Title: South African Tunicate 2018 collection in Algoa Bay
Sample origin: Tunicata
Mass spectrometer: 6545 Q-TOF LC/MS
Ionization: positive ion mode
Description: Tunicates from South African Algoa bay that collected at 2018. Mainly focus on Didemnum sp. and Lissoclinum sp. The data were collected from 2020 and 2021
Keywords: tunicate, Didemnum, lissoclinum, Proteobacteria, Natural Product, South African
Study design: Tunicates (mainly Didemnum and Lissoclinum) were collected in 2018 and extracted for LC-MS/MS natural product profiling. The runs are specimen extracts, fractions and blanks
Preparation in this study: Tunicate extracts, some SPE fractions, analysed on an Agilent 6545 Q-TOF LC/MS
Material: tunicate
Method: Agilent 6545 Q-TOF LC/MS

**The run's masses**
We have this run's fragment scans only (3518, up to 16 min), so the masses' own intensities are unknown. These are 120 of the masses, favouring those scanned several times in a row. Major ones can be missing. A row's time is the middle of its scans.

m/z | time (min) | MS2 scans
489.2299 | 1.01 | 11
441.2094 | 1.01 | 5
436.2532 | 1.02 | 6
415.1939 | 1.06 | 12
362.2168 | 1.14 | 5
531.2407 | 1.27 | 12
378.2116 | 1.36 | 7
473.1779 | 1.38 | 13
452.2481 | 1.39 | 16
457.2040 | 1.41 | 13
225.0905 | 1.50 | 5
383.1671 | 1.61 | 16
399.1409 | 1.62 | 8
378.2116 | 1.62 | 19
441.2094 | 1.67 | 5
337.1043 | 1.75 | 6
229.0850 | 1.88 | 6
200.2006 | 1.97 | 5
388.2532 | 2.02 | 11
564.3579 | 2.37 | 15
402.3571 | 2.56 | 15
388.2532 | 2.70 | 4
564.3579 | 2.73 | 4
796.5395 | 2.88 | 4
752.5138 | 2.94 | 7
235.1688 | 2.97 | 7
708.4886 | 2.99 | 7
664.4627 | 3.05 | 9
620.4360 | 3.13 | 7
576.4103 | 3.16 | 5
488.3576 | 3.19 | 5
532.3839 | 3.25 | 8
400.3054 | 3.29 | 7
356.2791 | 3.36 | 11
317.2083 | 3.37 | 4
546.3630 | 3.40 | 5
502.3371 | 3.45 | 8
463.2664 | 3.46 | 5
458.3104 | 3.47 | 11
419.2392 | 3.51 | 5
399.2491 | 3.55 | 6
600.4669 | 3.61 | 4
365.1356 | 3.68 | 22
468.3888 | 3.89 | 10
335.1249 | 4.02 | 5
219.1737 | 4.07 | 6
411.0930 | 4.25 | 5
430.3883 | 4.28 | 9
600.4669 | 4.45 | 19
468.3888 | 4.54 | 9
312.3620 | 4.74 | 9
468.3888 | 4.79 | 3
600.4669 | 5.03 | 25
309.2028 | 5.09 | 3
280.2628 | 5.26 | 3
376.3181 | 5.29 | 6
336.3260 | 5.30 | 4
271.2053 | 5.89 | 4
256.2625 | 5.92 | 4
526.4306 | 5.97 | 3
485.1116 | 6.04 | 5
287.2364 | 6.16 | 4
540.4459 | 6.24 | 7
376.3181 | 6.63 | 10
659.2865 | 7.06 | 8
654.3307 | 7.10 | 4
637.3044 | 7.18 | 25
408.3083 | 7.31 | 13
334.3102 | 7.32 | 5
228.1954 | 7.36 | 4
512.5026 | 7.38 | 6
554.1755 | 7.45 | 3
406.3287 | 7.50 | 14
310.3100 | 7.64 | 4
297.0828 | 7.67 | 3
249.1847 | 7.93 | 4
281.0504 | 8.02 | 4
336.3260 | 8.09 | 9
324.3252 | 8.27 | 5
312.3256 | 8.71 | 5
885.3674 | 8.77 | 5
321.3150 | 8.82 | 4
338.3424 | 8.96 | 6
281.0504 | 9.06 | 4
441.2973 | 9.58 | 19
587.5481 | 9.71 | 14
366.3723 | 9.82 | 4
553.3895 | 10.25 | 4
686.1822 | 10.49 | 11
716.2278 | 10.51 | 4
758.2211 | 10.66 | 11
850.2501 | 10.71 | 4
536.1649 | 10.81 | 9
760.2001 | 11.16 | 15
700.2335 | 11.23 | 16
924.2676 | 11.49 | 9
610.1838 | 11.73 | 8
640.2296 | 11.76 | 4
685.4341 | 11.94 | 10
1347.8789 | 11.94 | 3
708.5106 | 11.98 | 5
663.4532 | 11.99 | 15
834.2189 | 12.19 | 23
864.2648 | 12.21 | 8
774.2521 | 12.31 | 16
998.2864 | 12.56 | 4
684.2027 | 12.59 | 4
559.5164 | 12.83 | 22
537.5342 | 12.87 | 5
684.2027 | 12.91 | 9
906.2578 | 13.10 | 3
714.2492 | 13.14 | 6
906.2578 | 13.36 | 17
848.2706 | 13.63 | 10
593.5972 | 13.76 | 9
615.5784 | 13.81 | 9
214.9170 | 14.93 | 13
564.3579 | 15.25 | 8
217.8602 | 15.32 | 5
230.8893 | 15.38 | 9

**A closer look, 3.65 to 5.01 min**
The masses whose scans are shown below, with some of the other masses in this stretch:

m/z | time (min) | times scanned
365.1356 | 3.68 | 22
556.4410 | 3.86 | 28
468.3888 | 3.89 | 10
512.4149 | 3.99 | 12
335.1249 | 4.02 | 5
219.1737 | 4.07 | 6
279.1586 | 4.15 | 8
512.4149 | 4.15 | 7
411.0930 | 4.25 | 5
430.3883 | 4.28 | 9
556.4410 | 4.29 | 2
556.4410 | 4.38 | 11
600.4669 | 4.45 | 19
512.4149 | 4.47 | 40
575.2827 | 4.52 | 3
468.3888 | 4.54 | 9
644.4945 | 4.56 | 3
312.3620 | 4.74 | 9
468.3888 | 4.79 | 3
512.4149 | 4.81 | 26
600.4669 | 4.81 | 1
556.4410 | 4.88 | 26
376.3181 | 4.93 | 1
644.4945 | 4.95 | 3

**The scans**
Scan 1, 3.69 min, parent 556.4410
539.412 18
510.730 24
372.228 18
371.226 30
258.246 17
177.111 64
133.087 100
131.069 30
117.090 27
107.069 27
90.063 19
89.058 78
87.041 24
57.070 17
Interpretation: Ion C28H62NO9+, likely [M+NH4]+ of C28H58O9; structure open. Estimated probability 0.99. Likely class: Organooxygen compounds.
Ranked candidates for C28H58O9 [M+NH4]+: Octaethylene glycol monododecyl ether, CCCCCCCCCCCCOCCOCCOCCOCCOCCOCCOCCOCCO (0.50); none of these (0.50)
Annotated peaks: 57.070 = C4H9+; 107.069 = C4H11O3+; 117.090 = C6H13O2+; 133.087 = C6H13O3+; 177.111 = C8H17O4+; 371.226 = C16H35O9+; 539.412 = C28H59O9+ (loss of NH3)

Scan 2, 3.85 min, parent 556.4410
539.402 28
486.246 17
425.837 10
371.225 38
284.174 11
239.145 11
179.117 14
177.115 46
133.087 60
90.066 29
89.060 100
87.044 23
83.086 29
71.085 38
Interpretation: Composition C28H62NO9+; not identified further. Estimated probability 0.99.
Annotated peaks: 71.085 = C5H11+; 83.086 = C6H11+; 87.044 = C4H7O2+; 89.060 = C4H9O2+; 177.115 = C11H15NO+•

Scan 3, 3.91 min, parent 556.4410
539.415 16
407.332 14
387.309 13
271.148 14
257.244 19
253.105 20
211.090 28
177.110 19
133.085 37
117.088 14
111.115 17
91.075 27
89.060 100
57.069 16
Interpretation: Ion C28H62NO9+, likely [M+NH4]+ of C28H58O9; structure open. Estimated probability 0.99. Likely class: Organooxygen compounds.
Ranked candidates for C28H58O9 [M+NH4]+: Octaethylene glycol monododecyl ether, CCCCCCCCCCCCOCCOCCOCCOCCOCCOCCOCCOCCO (0.50); CCCCCCCOCCOCCOCCOCCOCCOCCOCCOCCOCCCCC (0.08); CCCCCCOCCOCCOCCOCCOCCOCCOCCOCCOCCCCCC (0.04); none of these (0.38)
Annotated peaks: 57.069 = C4H9+; 89.060 = C4H9O2+; 91.075 = C4H11O2+; 133.085 = C6H13O3+; 539.415 = C28H59O9+ (loss of NH3)

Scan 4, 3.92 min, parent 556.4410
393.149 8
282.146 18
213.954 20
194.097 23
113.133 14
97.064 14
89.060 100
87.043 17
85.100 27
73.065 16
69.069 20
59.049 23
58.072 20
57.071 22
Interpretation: Ion C28H62NO9+, likely [M+NH4]+ of C28H58O9; structure open. Estimated probability 0.99.
Ranked candidates for C28H58O9 [M+NH4]+: Octaethylene glycol monododecyl ether, CCCCCCCCCCCCOCCOCCOCCOCCOCCOCCOCCOCCO (0.45); CCCCCCOCCOCCOCCOCCOCCOCCOCCOCCOCCCCCC (0.04); CCCCCCCOCCOCCOCCOCCOCCOCCOCCOCCOCCCCC (0.03); none of these (0.48)
Annotated peaks: 57.071 = C4H9+; 59.049 = C3H7O+; 69.069 = C5H9+; 73.065 = C4H9O+; 87.043 = C4H7O2+; 89.060 = C4H9O2+; 97.064 = C6H9O+; 113.133 = C8H17+

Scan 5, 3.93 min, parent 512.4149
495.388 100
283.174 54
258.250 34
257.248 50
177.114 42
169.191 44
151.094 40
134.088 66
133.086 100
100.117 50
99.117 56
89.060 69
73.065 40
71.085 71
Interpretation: Composition C26H58NO8+; not identified further. Estimated probability 0.98. Likely class: Organooxygen compounds.
Annotated peaks: 71.085 = C5H11+; 73.065 = C4H9O+; 89.060 = C4H9O2+; 99.117 = C7H15+; 133.086 = C6H13O3+; 177.114 = C11H15NO+•; 257.248 = C16H33O2+; 283.174 = C12H27O7+; 495.388 = C26H55O8+ (loss of NH3)

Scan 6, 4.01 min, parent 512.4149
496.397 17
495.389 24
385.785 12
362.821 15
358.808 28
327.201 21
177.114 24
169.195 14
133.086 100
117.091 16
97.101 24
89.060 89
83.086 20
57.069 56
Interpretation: Ion C26H58NO8+, likely [M+NH4]+ of C26H54O8; structure open. Estimated probability 0.78.
Ranked candidates for C26H54O8 [M+NH4]+: Dodecylheptaglycol, CCCCCCCCCCCCOCCOCCOCCOCCOCCOCCOCCO (0.38); CCCCCCCC(CCCC)OCCOCCOCCOCCOCCOCCOCCO (0.04); none of these (0.58)
Annotated peaks: 57.069 = C4H9+; 83.086 = C6H11+; 89.060 = C4H9O2+; 97.101 = C7H13+; 117.091 = C6H13O2+; 133.086 = C6H13O3+; 169.195 = C12H25+; 327.201 = C14H31O8+; 495.389 = C26H55O8+ (loss of NH3)

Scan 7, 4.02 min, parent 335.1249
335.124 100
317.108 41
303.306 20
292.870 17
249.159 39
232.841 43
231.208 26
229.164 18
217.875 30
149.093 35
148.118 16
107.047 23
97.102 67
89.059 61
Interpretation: Best ion formula, uncertain: C19H20NaO4+. This scan alone may not settle the call.

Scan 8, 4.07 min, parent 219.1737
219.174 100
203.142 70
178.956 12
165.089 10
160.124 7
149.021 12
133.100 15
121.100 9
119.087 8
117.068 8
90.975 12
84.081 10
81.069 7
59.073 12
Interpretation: Low-mass fragments fit 133.100 C10H13+. No confident formula. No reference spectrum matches.

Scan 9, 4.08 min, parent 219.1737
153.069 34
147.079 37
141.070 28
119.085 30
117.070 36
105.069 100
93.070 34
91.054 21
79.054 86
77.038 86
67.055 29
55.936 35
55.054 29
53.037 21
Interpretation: Composition C15H23O+; not identified further. Estimated probability 0.99.
Annotated peaks: 55.054 = C4H7+; 67.055 = C5H7+; 77.038 = C6H5+; 79.054 = C6H7+; 91.054 = C7H7+; 93.070 = C7H9+; 105.069 = C8H9+; 117.070 = C9H9+; 119.085 = C9H11+

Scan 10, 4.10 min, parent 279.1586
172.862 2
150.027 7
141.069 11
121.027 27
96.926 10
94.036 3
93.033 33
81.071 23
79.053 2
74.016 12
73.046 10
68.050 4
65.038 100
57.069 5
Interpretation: Ion C16H23O4+, likely [M+H]+ of C16H22O4; structure open. Estimated probability 0.94.
Annotated peaks: 57.069 = C4H9+; 65.038 = C5H5+; 81.071 = C6H9+; 93.033 = C6H5O+; 141.069 = C11H9+

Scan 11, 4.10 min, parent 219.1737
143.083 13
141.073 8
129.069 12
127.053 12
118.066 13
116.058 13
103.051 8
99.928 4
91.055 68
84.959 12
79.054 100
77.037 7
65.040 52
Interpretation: Composition C15H23O+; not identified further. Estimated probability 0.91.
Annotated peaks: 65.040 = C5H5+; 79.054 = C6H7+; 91.055 = C7H7+

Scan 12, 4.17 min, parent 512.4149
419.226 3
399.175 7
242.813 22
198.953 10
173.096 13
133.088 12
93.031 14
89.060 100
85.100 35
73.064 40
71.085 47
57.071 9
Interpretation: Ion C26H58NO8+, likely [M+NH4]+ of C26H54O8; structure open. Estimated probability 0.91.
Ranked candidates for C26H54O8 [M+NH4]+: Dodecylheptaglycol, CCCCCCCCCCCCOCCOCCOCCOCCOCCOCCOCCO (0.53); none of these (0.47)
Annotated peaks: 71.085 = C5H11+; 73.064 = C4H9O+; 89.060 = C4H9O2+; 173.096 = C12H13O+

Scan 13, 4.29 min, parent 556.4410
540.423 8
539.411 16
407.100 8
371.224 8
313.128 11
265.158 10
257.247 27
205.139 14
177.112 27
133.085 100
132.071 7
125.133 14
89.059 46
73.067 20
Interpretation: Ion C28H62NO9+, likely [M+NH4]+ of C28H58O9; structure open. Estimated probability 1.00.
Ranked candidates for C28H58O9 [M+NH4]+: Octaethylene glycol monododecyl ether, CCCCCCCCCCCCOCCOCCOCCOCCOCCOCCOCCOCCO (0.50); CCCCCCOCCOCCOCCOCCOCCOCCOCCOCCOCCCCCC (0.04); none of these (0.46)
Annotated peaks: 89.059 = C4H9O2+; 125.133 = C9H17+; 133.085 = C6H13O3+; 177.112 = C8H17O4+; 257.247 = C16H33O2+

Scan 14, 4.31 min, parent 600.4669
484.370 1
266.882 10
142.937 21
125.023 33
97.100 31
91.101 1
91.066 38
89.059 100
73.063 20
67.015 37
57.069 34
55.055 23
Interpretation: Polidocanol, CCCCCCCCCCCCOCCOCCOCCOCCOCCOCCOCCOCCOCCO or a close isomer (C30H62O10, [M+NH4]+). Estimated probability 1.00. Likely class: Organooxygen compounds.
Ranked candidates for C30H62O10 [M+NH4]+: Polidocanol, CCCCCCCCCCCCOCCOCCOCCOCCOCCOCCOCCOCCOCCO (0.44); CCCCCCOCCOCCOCCOCCOCCOCCOCCOCCOCCOCCCCCC (0.08); CCCCCCCCOCCOCCOCCOCCOCCOCCOCCOCCOCCOCCCC (0.07); CCCCCCCCCCCCC(O)COCCOCCOCCOCCOCCOCCOCCOCCO (0.04); CCCCCCCOCCOCCOCCOCCOCCOCCOCCOCCOCCOCCCCC (0.03); none of these (0.34)
Annotated peaks: 55.055 = C4H7+; 57.069 = C4H9+; 89.059 = C4H9O2+; 97.100 = C7H13+; 125.023 = C6H5O3+

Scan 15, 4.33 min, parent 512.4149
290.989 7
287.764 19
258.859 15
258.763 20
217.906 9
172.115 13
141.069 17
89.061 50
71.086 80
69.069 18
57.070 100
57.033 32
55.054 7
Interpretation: Ion C26H58NO8+, likely [M+NH4]+ of C26H54O8; structure open. Estimated probability 0.90. Likely class: Organooxygen compounds.
Ranked candidates for C26H54O8 [M+NH4]+: Dodecylheptaglycol, CCCCCCCCCCCCOCCOCCOCCOCCOCCOCCOCCO (0.53); none of these (0.47)
Annotated peaks: 55.054 = C4H7+; 57.033 = C3H5O+; 57.070 = C4H9+; 69.069 = C5H9+; 71.086 = C5H11+; 141.069 = C11H9+

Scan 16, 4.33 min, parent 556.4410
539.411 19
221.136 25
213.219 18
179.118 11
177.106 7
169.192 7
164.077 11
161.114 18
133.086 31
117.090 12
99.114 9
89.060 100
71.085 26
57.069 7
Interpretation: Ion C28H62NO9+, likely [M+NH4]+ of C28H58O9; structure open. Estimated probability 1.00.
Ranked candidates for C28H58O9 [M+NH4]+: Octaethylene glycol monododecyl ether, CCCCCCCCCCCCOCCOCCOCCOCCOCCOCCOCCOCCO (0.50); CCCCCCCOCCOCCOCCOCCOCCOCCOCCOCCOCCCCC (0.09); CCCCCCOCCOCCOCCOCCOCCOCCOCCOCCOCCCCCC (0.05); none of these (0.36)
Annotated peaks: 57.069 = C4H9+; 71.085 = C5H11+; 89.060 = C4H9O2+; 117.090 = C6H13O2+; 133.086 = C6H13O3+

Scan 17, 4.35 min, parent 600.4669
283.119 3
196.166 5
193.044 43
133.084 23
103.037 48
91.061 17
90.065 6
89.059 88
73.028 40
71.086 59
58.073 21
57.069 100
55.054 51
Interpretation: Polidocanol, CCCCCCCCCCCCOCCOCCOCCOCCOCCOCCOCCOCCOCCO or a close isomer (C30H62O10, [M+NH4]+). Estimated probability 1.00. Likely class: Organooxygen compounds.
Ranked candidates for C30H62O10 [M+NH4]+: Polidocanol, CCCCCCCCCCCCOCCOCCOCCOCCOCCOCCOCCOCCOCCO (0.44); CCCCCCCCOCCOCCOCCOCCOCCOCCOCCOCCOCCOCCCC (0.09); CCCCCCOCCOCCOCCOCCOCCOCCOCCOCCOCCOCCCCCC (0.03); CCCCCCCOCCOCCOCCOCCOCCOCCOCCOCCOCCOCCCCC (0.03); CCCCCCCCCCCCC(O)COCCOCCOCCOCCOCCOCCOCCOCCO (0.03); none of these (0.38)
Annotated peaks: 55.054 = C4H7+; 57.069 = C4H9+; 71.086 = C5H11+; 73.028 = C3H5O2+; 89.059 = C4H9O2+

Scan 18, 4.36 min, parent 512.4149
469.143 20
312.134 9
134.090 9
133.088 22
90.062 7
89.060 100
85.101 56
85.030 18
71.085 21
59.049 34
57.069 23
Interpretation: Composition C26H58NO8+; not identified further. Estimated probability 1.00. Likely class: Organooxygen compounds.
Annotated peaks: 57.069 = C4H9+; 59.049 = C3H7O+; 71.085 = C5H11+; 85.101 = C6H13+; 89.060 = C4H9O2+

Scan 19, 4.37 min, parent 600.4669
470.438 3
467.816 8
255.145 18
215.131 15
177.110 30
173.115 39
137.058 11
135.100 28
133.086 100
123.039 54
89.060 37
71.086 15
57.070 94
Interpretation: Polidocanol, CCCCCCCCCCCCOCCOCCOCCOCCOCCOCCOCCOCCOCCO or a close isomer (C30H62O10, [M+NH4]+). Estimated probability 1.00. Likely class: Organooxygen compounds.
Ranked candidates for C30H62O10 [M+NH4]+: Polidocanol, CCCCCCCCCCCCOCCOCCOCCOCCOCCOCCOCCOCCOCCO (0.44); CCCCCCCCOCCOCCOCCOCCOCCOCCOCCOCCOCCOCCCC (0.07); CCCCCCOCCOCCOCCOCCOCCOCCOCCOCCOCCOCCCCCC (0.05); none of these (0.44)
Annotated peaks: 57.070 = C4H9+; 71.086 = C5H11+; 89.060 = C4H9O2+; 133.086 = C6H13O3+; 215.131 = C14H17NO+•; 255.145 = C10H23O7+

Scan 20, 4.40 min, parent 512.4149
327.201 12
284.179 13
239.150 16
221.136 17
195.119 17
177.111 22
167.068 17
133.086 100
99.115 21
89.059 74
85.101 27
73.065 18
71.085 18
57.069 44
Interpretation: Level 3: related to the [M+NH4]+ ion of Polidocanol, CCCCCCCCCCCCOCCOCCOCCOCCOCCOCCOCCOCCOCCO, with -C4H8O2 (-88.0524 Da). So [M+NH4]+ of C26H54O8. The link is tentative.
Annotated peaks: 57.069 = C4H9+; 71.085 = C5H11+; 73.065 = C4H9O+; 85.101 = C6H13+; 89.059 = C4H9O2+; 133.086 = C6H13O3+; 177.111 = C8H17O4+; 239.150 = C10H23O6+; 327.201 = C14H31O8+

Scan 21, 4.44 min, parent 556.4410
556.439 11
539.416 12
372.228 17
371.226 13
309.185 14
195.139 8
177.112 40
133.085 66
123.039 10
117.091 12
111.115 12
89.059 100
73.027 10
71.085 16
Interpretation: Ion C28H62NO9+, likely [M+NH4]+ of C28H58O9; structure open. Estimated probability 0.97.
Ranked candidates for C28H58O9 [M+NH4]+: Octaethylene glycol monododecyl ether, CCCCCCCCCCCCOCCOCCOCCOCCOCCOCCOCCOCCO (0.50); CCCCCCCOCCOCCOCCOCCOCCOCCOCCOCCOCCCCC (0.07); CCCCCCOCCOCCOCCOCCOCCOCCOCCOCCOCCCCCC (0.04); none of these (0.39)
Annotated peaks: 71.085 = C5H11+; 73.027 = C3H5O2+; 89.059 = C4H9O2+; 117.091 = C6H13O2+; 133.085 = C6H13O3+; 177.112 = C8H17O4+; 195.139 = C12H19O2+; 371.226 = C16H35O9+; 539.416 = C28H59O9+ (loss of NH3); 556.439 = C28H62NO9+ (precursor)

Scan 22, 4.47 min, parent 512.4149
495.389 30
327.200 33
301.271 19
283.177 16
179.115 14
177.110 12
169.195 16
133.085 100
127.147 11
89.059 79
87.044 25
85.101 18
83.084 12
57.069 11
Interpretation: Ion C26H58NO8+, likely [M+NH4]+ of C26H54O8; structure open. Estimated probability 0.89.
Annotated peaks: 57.069 = C4H9+; 85.101 = C6H13+; 87.044 = C4H7O2+; 89.059 = C4H9O2+; 133.085 = C6H13O3+; 169.195 = C12H25+; 283.177 = C12H27O7+; 327.200 = C14H31O8+; 495.389 = C26H55O8+ (loss of NH3)

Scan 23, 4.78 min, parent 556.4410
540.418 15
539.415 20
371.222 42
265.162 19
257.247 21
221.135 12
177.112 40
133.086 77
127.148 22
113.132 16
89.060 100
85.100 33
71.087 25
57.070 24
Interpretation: Ion C28H62NO9+, likely [M+NH4]+ of C28H58O9; structure open. Estimated probability 1.00.
Ranked candidates for C28H58O9 [M+NH4]+: Octaethylene glycol monododecyl ether, CCCCCCCCCCCCOCCOCCOCCOCCOCCOCCOCCOCCO (0.50); none of these (0.50)
Annotated peaks: 57.070 = C4H9+; 85.100 = C6H13+; 89.060 = C4H9O2+; 113.132 = C8H17+; 127.148 = C9H19+; 133.086 = C6H13O3+; 177.112 = C8H17O4+; 257.247 = C16H33O2+; 539.415 = C28H59O9+ (loss of NH3)

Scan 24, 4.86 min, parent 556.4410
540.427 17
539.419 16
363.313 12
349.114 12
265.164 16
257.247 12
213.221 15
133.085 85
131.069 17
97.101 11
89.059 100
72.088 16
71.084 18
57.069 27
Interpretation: Ion C28H62NO9+, likely [M+NH4]+ of C28H58O9; structure open. Estimated probability 0.93.
Ranked candidates for C28H58O9 [M+NH4]+: Octaethylene glycol monododecyl ether, CCCCCCCCCCCCOCCOCCOCCOCCOCCOCCOCCOCCO (0.50); none of these (0.50)
Annotated peaks: 57.069 = C4H9+; 89.059 = C4H9O2+; 97.101 = C7H13+; 133.085 = C6H13O3+; 213.221 = C14H29O+; 257.247 = C16H33O2+; 265.164 = C12H25O6+

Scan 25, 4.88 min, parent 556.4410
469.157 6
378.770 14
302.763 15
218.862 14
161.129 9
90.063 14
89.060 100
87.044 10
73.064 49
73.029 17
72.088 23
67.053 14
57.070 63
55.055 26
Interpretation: Ion C28H62NO9+, likely [M+NH4]+ of C28H58O9; structure open. Estimated probability 1.00.
Ranked candidates for C28H58O9 [M+NH4]+: Octaethylene glycol monododecyl ether, CCCCCCCCCCCCOCCOCCOCCOCCOCCOCCOCCOCCO (0.45); CCCCCCCCOCCOCCOCCOCCOCCOCCOCCOCCOCCCC (0.04); CCCCCCOCCOCCOCCOCCOCCOCCOCCOCCOCCCCCC (0.04); none of these (0.47)
Annotated peaks: 55.055 = C4H7+; 57.070 = C4H9+; 73.029 = C3H5O2+; 73.064 = C4H9O+; 87.044 = C4H7O2+; 89.060 = C4H9O2+

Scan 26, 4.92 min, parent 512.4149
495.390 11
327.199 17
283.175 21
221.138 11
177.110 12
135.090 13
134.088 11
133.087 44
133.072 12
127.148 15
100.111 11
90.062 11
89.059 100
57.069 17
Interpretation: Composition C26H58NO8+; not identified further. Estimated probability 0.97.
Annotated peaks: 57.069 = C4H9+; 89.059 = C4H9O2+; 127.148 = C9H19+; 133.087 = C6H13O3+; 221.138 = C10H21O5+; 283.175 = C12H27O7+; 495.390 = C26H55O8+ (loss of NH3)

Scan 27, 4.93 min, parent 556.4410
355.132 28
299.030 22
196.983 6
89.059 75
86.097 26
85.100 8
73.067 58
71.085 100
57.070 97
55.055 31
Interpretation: Composition C28H62NO9+; not identified further. Estimated probability 1.00.
Annotated peaks: 55.055 = C4H7+; 57.070 = C4H9+; 71.085 = C5H11+; 89.059 = C4H9O2+

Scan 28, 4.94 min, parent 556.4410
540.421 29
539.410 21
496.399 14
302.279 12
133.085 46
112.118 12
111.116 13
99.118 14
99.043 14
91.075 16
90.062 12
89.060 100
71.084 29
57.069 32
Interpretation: Ion C28H62NO9+, likely [M+NH4]+ of C28H58O9; structure open. Estimated probability 1.00.
Ranked candidates for C28H58O9 [M+NH4]+: Octaethylene glycol monododecyl ether, CCCCCCCCCCCCOCCOCCOCCOCCOCCOCCOCCOCCO (0.50); CCCCCCCOCCOCCOCCOCCOCCOCCOCCOCCOCCCCC (0.10); CCCCCCOCCOCCOCCOCCOCCOCCOCCOCCOCCCCCC (0.05); none of these (0.35)
Annotated peaks: 57.069 = C4H9+; 89.060 = C4H9O2+; 91.075 = C4H11O2+; 99.043 = C5H7O2+; 111.116 = C8H15+; 133.085 = C6H13O3+

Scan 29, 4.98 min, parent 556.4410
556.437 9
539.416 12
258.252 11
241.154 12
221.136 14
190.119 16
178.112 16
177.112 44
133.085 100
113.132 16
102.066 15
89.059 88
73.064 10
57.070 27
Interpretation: Ion C28H62NO9+, likely [M+NH4]+ of C28H58O9; structure open. Estimated probability 0.98.
Ranked candidates for C28H58O9 [M+NH4]+: Octaethylene glycol monododecyl ether, CCCCCCCCCCCCOCCOCCOCCOCCOCCOCCOCCOCCO (0.50); CCCCCCOCCOCCOCCOCCOCCOCCOCCOCCOCCCCCC (0.13); none of these (0.37)
Annotated peaks: 57.070 = C4H9+; 73.064 = C4H9O+; 89.059 = C4H9O2+; 113.132 = C8H17+; 133.085 = C6H13O3+; 177.112 = C8H17O4+; 539.416 = C28H59O9+ (loss of NH3); 556.437 = C28H62NO9+ (precursor)

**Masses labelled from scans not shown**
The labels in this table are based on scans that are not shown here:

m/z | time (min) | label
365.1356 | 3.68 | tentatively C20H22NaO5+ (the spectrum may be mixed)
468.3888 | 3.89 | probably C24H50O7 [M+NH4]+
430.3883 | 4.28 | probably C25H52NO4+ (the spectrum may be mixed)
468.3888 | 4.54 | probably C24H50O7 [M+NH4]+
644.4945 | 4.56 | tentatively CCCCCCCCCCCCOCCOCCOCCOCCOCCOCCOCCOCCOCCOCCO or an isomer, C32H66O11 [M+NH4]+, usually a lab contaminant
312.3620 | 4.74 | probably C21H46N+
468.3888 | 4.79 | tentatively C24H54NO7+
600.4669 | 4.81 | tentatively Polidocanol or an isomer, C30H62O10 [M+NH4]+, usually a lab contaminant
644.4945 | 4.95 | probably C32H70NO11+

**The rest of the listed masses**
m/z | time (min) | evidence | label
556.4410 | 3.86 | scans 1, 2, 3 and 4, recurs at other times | probably C28H58O9 [M+NH4]+ (perhaps background, or a peak's tail)
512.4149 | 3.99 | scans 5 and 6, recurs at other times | probably C26H54O8 [M+NH4]+ (perhaps background, or a peak's tail)
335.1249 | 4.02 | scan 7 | tentatively C19H20NaO4+
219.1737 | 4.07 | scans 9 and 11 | C15H23O+
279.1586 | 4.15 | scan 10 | probably C16H22O4 [M+H]+
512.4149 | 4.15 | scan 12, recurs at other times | probably C26H54O8 [M+NH4]+ (perhaps background, or a peak's tail)
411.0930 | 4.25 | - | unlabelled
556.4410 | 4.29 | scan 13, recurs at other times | probably C28H58O9 [M+NH4]+ (perhaps background, or a peak's tail)
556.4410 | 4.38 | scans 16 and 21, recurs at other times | probably C28H58O9 [M+NH4]+ (perhaps background, or a peak's tail)
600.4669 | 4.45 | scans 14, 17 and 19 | Polidocanol or an isomer, C30H62O10 [M+NH4]+, usually a lab contaminant
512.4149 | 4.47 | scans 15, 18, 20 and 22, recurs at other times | probably C26H54O8 [M+NH4]+ (perhaps background, or a peak's tail)
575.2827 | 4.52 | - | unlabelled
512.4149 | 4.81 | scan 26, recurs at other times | C26H58NO8+ (perhaps background, or a peak's tail)
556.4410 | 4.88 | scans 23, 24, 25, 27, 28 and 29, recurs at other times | probably C28H58O9 [M+NH4]+ (perhaps background, or a peak's tail)
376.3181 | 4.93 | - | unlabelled